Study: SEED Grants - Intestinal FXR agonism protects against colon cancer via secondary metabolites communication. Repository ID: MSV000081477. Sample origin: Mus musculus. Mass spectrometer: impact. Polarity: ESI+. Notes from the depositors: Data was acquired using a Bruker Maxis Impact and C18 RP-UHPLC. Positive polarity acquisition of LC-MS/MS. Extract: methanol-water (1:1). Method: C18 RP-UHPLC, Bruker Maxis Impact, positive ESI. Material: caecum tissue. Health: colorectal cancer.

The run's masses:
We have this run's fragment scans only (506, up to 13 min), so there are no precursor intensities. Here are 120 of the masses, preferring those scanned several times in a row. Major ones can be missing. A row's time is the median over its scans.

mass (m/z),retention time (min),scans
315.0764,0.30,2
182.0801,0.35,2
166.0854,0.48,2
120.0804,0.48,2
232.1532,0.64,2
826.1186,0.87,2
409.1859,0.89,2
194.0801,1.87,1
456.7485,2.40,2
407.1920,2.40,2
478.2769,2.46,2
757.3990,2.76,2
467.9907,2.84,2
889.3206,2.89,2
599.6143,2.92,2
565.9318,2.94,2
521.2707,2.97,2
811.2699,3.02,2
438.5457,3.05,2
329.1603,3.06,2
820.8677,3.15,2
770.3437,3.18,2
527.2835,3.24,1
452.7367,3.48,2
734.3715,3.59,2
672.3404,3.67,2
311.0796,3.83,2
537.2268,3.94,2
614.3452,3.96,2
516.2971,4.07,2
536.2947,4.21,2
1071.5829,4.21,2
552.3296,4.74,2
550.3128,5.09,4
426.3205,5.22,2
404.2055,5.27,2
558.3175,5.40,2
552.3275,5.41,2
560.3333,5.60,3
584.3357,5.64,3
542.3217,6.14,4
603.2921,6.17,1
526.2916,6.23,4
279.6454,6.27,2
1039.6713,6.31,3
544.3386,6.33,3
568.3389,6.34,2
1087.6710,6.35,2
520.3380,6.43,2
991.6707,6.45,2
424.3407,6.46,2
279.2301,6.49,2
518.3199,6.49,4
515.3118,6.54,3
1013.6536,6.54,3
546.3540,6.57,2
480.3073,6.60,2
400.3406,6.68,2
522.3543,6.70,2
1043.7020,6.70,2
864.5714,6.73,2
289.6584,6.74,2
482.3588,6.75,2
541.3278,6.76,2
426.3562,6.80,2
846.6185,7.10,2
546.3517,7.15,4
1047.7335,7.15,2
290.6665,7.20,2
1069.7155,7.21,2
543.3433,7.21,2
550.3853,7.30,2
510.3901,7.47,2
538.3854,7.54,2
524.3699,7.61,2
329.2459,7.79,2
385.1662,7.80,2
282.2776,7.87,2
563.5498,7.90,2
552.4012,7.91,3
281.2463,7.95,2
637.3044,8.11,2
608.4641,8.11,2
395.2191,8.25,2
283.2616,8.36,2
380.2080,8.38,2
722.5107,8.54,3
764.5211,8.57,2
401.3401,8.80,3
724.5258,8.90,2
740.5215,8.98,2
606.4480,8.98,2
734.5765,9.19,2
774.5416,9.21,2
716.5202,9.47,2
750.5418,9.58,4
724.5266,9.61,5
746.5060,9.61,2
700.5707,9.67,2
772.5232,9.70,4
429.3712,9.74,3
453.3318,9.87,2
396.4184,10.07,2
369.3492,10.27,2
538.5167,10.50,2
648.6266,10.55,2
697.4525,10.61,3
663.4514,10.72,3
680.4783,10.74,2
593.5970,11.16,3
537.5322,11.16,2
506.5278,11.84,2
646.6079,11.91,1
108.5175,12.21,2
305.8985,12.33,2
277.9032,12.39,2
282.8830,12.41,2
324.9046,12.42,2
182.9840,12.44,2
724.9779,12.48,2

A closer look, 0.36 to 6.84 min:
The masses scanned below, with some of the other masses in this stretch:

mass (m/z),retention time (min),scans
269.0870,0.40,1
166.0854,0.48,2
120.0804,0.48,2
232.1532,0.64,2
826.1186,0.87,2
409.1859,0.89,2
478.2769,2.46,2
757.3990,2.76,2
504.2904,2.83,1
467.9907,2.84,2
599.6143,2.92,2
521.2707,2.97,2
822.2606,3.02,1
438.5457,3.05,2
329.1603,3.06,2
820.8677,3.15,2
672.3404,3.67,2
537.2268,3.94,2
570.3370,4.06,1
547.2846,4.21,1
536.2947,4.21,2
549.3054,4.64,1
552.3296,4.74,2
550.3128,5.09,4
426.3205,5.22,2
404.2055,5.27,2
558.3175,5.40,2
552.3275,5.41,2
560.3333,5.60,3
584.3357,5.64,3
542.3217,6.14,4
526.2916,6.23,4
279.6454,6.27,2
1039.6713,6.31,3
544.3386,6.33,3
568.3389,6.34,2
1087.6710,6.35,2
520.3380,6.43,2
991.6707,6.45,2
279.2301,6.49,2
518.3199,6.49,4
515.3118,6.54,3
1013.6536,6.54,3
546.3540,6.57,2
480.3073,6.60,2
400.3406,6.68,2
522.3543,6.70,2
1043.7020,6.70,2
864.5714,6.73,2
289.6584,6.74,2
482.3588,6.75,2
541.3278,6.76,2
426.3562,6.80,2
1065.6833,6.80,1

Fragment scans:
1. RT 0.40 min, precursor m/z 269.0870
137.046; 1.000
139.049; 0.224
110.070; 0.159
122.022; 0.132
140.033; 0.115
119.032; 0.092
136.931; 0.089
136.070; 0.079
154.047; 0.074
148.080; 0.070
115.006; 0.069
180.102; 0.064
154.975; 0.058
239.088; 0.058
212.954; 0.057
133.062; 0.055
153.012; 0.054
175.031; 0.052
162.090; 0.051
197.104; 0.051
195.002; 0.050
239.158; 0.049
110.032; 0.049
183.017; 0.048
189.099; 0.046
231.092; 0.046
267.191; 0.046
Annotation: Ion C10H13N4O5+, likely [M+H]+ of C10H12N4O5; structure open. (p = 0.90).
Peaks: m/z 137.046 C5H5N4O+ | m/z 122.022 C6H4NO2+ | m/z 110.070 C5H8N3+
Structure candidates for C10H12N4O5 [M+H]+, most likely first: Allopurinol riboside, OCC1OC(n2ncc3c(O)ncnc32)C(O)C1O: 0.38 | Inosine, O=c1nc[nH]c2c1ncn2C1OC(CO)C(O)C1O: 0.14 | something else: 0.48

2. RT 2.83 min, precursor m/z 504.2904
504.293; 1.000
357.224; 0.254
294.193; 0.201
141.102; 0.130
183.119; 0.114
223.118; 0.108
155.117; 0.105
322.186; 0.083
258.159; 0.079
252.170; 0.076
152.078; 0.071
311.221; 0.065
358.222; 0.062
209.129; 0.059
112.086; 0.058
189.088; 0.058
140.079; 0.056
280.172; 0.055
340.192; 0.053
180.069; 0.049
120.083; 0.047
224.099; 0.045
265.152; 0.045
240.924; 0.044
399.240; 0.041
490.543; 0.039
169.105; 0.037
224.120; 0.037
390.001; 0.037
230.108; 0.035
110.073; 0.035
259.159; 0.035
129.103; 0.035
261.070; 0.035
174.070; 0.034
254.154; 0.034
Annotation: By mass alone: 155.117 C8H15N2O+, 112.086 C5H10N3+.

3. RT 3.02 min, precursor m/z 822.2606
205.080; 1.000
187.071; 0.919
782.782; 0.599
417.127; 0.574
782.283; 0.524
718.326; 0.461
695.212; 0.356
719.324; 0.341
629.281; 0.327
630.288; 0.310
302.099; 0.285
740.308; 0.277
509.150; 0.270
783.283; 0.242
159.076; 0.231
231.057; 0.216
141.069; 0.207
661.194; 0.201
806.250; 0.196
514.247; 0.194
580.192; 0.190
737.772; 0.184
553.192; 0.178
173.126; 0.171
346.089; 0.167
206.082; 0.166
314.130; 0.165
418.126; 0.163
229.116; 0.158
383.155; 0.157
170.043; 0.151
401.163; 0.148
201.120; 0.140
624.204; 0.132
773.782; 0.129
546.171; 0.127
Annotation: By mass alone: 159.076 C6H11N2O3+, 141.069 C11H9+.

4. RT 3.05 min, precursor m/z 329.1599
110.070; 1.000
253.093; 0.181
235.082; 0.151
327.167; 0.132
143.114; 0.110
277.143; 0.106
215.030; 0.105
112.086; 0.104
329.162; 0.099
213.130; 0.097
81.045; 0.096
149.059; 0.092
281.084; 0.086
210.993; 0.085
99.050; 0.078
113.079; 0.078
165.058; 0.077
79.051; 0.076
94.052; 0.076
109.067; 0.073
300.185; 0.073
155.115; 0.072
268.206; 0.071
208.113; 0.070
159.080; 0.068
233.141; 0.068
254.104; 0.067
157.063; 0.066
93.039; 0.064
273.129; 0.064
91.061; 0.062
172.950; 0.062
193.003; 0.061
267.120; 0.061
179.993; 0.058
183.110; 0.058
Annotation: Tentative composition C17H21N4O3+. (p = 0.51).
Peaks: m/z 329.162 precursor | m/z 235.082 C10H11N4O3+ loss of C7H10 | m/z 159.080 C11H11O+ | m/z 149.059 C9H9O2+ | m/z 112.086 C5H10N3+ | m/z 110.070 C5H8N3+ | m/z 81.045 C4H5N2+

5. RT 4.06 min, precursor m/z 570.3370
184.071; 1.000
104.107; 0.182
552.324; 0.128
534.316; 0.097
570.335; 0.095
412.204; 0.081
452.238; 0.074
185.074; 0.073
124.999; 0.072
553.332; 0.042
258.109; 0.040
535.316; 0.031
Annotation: A weak lead: LPC 18:1;O3, C26H52NO10P, [M+H]+. (p = 0.91).
Peaks: m/z 570.335 precursor | m/z 552.324 C26H51NO9P+ loss of H2O | m/z 534.316 C26H49NO8P+ loss of 2 H2O | m/z 452.238 C20H39NO8P+ | m/z 124.999 C2H6O4P+ | m/z 104.107 C5H14NO+

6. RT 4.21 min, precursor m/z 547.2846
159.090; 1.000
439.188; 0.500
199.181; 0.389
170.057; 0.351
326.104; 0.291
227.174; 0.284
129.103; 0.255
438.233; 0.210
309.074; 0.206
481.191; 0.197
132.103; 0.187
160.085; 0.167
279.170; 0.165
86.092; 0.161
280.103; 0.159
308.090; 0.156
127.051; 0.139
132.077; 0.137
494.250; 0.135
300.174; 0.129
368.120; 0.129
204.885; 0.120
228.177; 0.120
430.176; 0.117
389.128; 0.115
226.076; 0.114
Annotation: By mass alone: 160.085 C9H10N3+, 159.090 C10H11N2+. Commonly read as 159.090 (tryptophan immonium), though other structures fit.

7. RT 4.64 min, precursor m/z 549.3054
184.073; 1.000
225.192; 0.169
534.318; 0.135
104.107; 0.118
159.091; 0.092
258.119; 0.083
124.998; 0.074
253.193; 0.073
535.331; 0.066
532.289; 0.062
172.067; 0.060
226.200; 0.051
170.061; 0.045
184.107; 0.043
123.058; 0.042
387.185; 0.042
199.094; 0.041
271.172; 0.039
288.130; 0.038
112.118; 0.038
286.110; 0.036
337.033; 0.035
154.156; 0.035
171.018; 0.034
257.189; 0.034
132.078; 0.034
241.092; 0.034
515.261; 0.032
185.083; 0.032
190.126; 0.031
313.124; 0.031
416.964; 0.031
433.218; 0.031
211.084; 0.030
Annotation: By mass alone: 159.091 C10H11N2+, 104.107 C5H14NO+.

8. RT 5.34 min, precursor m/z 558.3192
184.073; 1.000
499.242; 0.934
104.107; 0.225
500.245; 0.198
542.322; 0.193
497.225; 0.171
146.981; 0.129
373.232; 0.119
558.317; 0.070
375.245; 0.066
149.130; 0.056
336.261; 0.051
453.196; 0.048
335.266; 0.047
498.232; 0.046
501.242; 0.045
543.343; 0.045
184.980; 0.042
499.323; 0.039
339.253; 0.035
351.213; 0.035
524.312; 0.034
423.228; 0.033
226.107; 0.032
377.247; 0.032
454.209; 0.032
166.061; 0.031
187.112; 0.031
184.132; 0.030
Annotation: Tentative composition C28H49NO8P+. This scan alone may not settle the call. (p = 0.77).
Peaks: m/z 558.317 precursor | m/z 499.242 C25H40O8P+ loss of C3H9N | m/z 373.232 C16H38O7P+ | m/z 184.073 C5H15NO4P+ | m/z 104.107 C5H14NO+

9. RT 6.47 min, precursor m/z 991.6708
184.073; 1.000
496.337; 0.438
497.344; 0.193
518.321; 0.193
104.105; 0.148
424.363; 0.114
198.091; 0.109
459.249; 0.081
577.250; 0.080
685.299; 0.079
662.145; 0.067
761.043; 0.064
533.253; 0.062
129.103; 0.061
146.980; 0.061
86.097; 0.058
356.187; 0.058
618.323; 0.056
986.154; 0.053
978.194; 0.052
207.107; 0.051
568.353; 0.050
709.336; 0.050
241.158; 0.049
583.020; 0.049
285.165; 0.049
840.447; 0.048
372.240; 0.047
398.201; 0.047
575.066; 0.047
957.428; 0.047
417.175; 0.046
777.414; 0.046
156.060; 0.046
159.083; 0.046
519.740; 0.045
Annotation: A weak lead: LPC 16:0, C24H50NO7P, [2M+H]+. Another ion of the same compound would help confirm this. (p = 0.52).
Peaks: m/z 568.353 C27H56NO7P2+ | m/z 518.321 C26H49NO7P+ | m/z 496.337 C24H51NO7P+ | m/z 372.240 C16H40NO4P2+ | m/z 285.165 C10H25N2O7+ | m/z 198.091 C13H12NO+ | m/z 184.073 C5H15NO4P+ | m/z 129.103 C6H13N2O+ | m/z 86.097 C5H12N+

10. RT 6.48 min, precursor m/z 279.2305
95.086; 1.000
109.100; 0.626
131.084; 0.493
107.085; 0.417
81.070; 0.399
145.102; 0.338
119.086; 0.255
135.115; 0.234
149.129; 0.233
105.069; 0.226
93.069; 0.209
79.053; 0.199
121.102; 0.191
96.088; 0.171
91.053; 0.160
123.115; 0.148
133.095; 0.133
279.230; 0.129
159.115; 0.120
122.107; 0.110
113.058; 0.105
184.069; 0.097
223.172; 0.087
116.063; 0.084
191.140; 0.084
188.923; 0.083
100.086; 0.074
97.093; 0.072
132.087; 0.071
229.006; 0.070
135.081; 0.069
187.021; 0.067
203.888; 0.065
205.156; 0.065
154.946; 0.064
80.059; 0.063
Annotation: Probably FA 18:3, C18H30O2, as [M+H]+. (p = 0.76).
Peaks: m/z 279.230 precursor | m/z 135.081 C9H11O+ | m/z 131.084 C10H11+ | m/z 123.115 C9H15+ | m/z 121.102 C9H13+ | m/z 119.086 C9H11+ | m/z 109.100 C8H13+ | m/z 107.085 C8H11+ | m/z 105.069 C8H9+ | m/z 95.086 C7H11+ | m/z 93.069 C7H9+ | m/z 81.070 C6H9+ | m/z 79.053 C6H7+

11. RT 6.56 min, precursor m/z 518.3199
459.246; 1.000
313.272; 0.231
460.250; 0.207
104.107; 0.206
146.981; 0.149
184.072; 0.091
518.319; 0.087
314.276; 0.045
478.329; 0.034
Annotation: Comes out with scan 9, and the two masses fit one molecule, C24H50NO7P, as [2M+H]+ there and [M+Na]+ here. [M+Na]+ of C24H50NO7P. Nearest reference: LPC 16:0; the fit is partial. The spectrum gives chain length, not branching or attachment site.
Peaks: m/z 518.319 precursor | m/z 459.246 C21H41NaO7P+ loss of C3H9N | m/z 313.272 C19H37O3+ | m/z 146.981 C2H5NaO4P+ | m/z 104.107 C5H14NO+

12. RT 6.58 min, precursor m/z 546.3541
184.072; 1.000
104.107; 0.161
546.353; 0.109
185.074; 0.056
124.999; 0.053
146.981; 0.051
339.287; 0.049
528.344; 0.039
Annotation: Probably LPC 20:3, C28H52NO7P, as [M+H]+. (p = 0.73).
Peaks: m/z 546.353 precursor | m/z 339.287 C21H39O3+ | m/z 184.072 C5H15NO4P+ | m/z 124.999 C2H6O4P+ | m/z 104.107 C5H14NO+

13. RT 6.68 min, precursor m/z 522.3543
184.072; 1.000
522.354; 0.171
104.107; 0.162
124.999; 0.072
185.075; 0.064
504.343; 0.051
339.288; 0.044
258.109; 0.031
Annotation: Fragments are those of a lysophosphatidylcholine. Mass fits LPC 18:1, C26H52NO7P, as [M+H]+. The chain is known only by its carbons and double bonds.
Peaks: m/z 522.354 precursor | m/z 504.343 C26H51NO6P+ loss of H2O | m/z 339.288 C21H39O3+ | m/z 184.072 C5H15NO4P+ | m/z 124.999 C2H6O4P+ | m/z 104.107 C5H14NO+

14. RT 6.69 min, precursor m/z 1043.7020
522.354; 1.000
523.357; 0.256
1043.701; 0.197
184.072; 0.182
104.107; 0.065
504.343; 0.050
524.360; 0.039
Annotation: Elutes with scan 13, and the two masses fit one molecule, C26H52NO7P, as [M+H]+ there and [2M+H]+ here. That would make the ion C52H105N2O14P2+.

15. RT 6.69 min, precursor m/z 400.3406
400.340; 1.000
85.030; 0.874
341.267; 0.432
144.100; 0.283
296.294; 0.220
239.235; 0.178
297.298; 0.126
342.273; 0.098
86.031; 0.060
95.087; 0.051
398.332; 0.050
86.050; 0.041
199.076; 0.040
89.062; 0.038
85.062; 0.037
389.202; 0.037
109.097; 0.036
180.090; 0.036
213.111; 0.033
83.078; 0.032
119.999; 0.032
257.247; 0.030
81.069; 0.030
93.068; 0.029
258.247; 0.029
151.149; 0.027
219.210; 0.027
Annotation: Composition C23H46NO4+; not identified further. This scan alone may not settle the call.

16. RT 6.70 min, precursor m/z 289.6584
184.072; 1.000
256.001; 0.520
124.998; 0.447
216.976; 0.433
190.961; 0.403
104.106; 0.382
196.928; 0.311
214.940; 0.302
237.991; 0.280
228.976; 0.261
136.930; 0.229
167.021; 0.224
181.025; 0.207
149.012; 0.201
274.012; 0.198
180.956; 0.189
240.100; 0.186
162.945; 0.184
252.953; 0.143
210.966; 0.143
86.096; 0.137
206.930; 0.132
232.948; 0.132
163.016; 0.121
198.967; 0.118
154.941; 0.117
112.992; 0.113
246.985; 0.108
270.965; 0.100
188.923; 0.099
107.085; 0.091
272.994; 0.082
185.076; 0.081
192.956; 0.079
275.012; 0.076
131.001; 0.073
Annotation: By mass alone: 86.096 C5H12N+.

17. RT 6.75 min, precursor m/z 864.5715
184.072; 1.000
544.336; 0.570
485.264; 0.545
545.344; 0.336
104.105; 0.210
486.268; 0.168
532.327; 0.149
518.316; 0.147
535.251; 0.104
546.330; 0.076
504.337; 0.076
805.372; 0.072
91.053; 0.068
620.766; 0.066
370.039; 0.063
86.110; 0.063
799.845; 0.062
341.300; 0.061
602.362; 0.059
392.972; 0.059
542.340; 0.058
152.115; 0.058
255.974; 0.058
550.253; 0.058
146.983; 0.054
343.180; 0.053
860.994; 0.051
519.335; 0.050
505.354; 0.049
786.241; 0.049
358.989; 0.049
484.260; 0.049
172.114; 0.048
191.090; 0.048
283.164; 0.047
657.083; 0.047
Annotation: Tentative composition C48H83NO10P+. (p = 0.83).
Peaks: m/z 550.253 C28H41NO8P+ | m/z 544.336 C28H51NO7P+ | m/z 542.340 C25H53NO9P+ | m/z 532.327 C30H46NO7+ | m/z 485.264 C25H42O7P+ | m/z 283.164 C12H28O5P+ | m/z 191.090 C8H15O5+ | m/z 184.072 C5H15NO4P+ | m/z 146.983 C4H4O4P+ | m/z 91.053 C7H7+

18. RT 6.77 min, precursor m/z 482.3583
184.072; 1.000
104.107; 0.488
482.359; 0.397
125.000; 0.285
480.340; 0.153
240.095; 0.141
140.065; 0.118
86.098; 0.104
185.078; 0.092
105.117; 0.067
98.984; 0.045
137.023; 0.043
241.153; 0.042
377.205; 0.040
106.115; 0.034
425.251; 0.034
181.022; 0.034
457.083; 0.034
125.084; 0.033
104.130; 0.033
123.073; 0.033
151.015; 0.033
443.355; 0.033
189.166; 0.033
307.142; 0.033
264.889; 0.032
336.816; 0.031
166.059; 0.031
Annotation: Probably LPC O-16:0, C24H52NO6P, as [M+H]+. This scan alone may not settle the call. (p = 0.85).
Peaks: m/z 482.359 precursor | m/z 184.072 C5H15NO4P+ | m/z 137.023 C7H5O3+ | m/z 125.000 C2H6O4P+ | m/z 104.107 C5H14NO+ | m/z 98.984 H4O4P+

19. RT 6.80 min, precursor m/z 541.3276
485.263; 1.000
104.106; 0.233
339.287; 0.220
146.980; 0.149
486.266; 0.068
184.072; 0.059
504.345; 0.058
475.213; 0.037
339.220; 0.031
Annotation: Mass differences fit C4H8 to 485.263. By mass alone: 104.106 C5H14NO+. Commonly read as 104.106 (choline), though other structures fit.

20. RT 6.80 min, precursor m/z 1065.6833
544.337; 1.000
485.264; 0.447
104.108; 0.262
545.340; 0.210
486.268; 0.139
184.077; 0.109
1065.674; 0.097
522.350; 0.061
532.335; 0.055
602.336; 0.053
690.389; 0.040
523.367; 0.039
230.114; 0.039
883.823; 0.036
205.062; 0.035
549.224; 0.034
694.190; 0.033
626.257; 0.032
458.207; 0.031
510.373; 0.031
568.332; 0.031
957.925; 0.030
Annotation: Composition C52H104N2NaO14P2+; not identified further. Some main peaks are unassigned, so the spectrum may be mixed.

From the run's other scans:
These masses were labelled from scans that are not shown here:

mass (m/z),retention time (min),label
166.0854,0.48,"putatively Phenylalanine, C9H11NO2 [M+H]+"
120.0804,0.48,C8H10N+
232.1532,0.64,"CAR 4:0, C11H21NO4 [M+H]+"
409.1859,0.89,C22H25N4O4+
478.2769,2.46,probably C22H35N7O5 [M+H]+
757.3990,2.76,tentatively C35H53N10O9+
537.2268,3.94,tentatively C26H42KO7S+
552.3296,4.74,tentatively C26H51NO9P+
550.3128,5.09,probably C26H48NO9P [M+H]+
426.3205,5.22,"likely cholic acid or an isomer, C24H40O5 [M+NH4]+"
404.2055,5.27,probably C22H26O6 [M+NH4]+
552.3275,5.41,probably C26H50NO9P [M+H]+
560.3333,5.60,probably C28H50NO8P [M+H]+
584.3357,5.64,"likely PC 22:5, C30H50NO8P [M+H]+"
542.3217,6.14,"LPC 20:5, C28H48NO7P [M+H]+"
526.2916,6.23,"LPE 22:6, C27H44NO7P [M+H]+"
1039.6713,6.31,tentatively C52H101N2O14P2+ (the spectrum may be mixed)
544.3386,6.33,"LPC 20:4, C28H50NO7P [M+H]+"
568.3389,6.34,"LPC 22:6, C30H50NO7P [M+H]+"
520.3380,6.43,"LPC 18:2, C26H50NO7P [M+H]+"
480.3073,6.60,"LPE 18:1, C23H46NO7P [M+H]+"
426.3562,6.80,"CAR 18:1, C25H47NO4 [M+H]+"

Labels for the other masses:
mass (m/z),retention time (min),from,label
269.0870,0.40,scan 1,probably C10H12N4O5 [M+H]+
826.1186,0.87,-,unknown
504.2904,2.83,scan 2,unknown
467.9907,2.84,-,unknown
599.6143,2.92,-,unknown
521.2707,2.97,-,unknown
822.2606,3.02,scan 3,unknown
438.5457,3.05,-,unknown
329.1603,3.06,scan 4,tentatively C17H21N4O3+
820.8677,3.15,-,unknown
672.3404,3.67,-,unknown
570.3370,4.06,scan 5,"tentatively LPC 18:1;O3, C26H52NO10P [M+H]+"
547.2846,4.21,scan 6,unknown
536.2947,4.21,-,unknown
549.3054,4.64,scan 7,unknown
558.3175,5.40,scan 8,tentatively C28H49NO8P+
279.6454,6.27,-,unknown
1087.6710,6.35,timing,probably [2M+H]+ of the molecule that gives 544.3386 (LPC 20:4)
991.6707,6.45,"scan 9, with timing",probably [2M+H]+ of the molecule that gives 518.3199 (tentatively LPC 16:0 or an isomer)
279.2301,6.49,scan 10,"likely FA 18:3, C18H30O2 [M+H]+"
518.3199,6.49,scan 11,"tentatively LPC 16:0 or an isomer, C24H50NO7P [M+Na]+"
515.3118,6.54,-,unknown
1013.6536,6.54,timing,probably [2M+Na]+ of the molecule that gives 518.3199 (tentatively LPC 16:0 or an isomer)
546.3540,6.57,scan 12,"likely LPC 20:3, C28H52NO7P [M+H]+"
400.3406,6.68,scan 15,probably C23H46NO4+
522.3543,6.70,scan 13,"LPC 18:1, C26H52NO7P [M+H]+"
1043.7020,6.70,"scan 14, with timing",probably [2M+H]+ of the molecule that gives 522.3543 (LPC 18:1)
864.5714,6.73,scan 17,tentatively C48H83NO10P+
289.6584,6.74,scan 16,unknown
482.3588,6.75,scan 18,"likely LPC O-16:0, C24H52NO6P [M+H]+"
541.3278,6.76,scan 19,unknown
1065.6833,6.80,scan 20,probably C52H104N2NaO14P2+ (the spectrum may be mixed)

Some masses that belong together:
- At 6.33 min, 2 masses probably come from one molecule, LPC 20:4 (C28H50NO7P): 544.3386 [M+H]+ and 1087.6710 [2M+H]+.
- At 6.49 min, 3 masses probably come from one molecule, tentatively LPC 16:0 or an isomer (C24H50NO7P): 518.3199 [M+Na]+, 991.6707 [2M+H]+ and 1013.6536 [2M+Na]+.
- At 6.70 min, 2 masses probably come from one molecule, LPC 18:1 (C26H52NO7P): 522.3543 [M+H]+ and 1043.7020 [2M+H]+.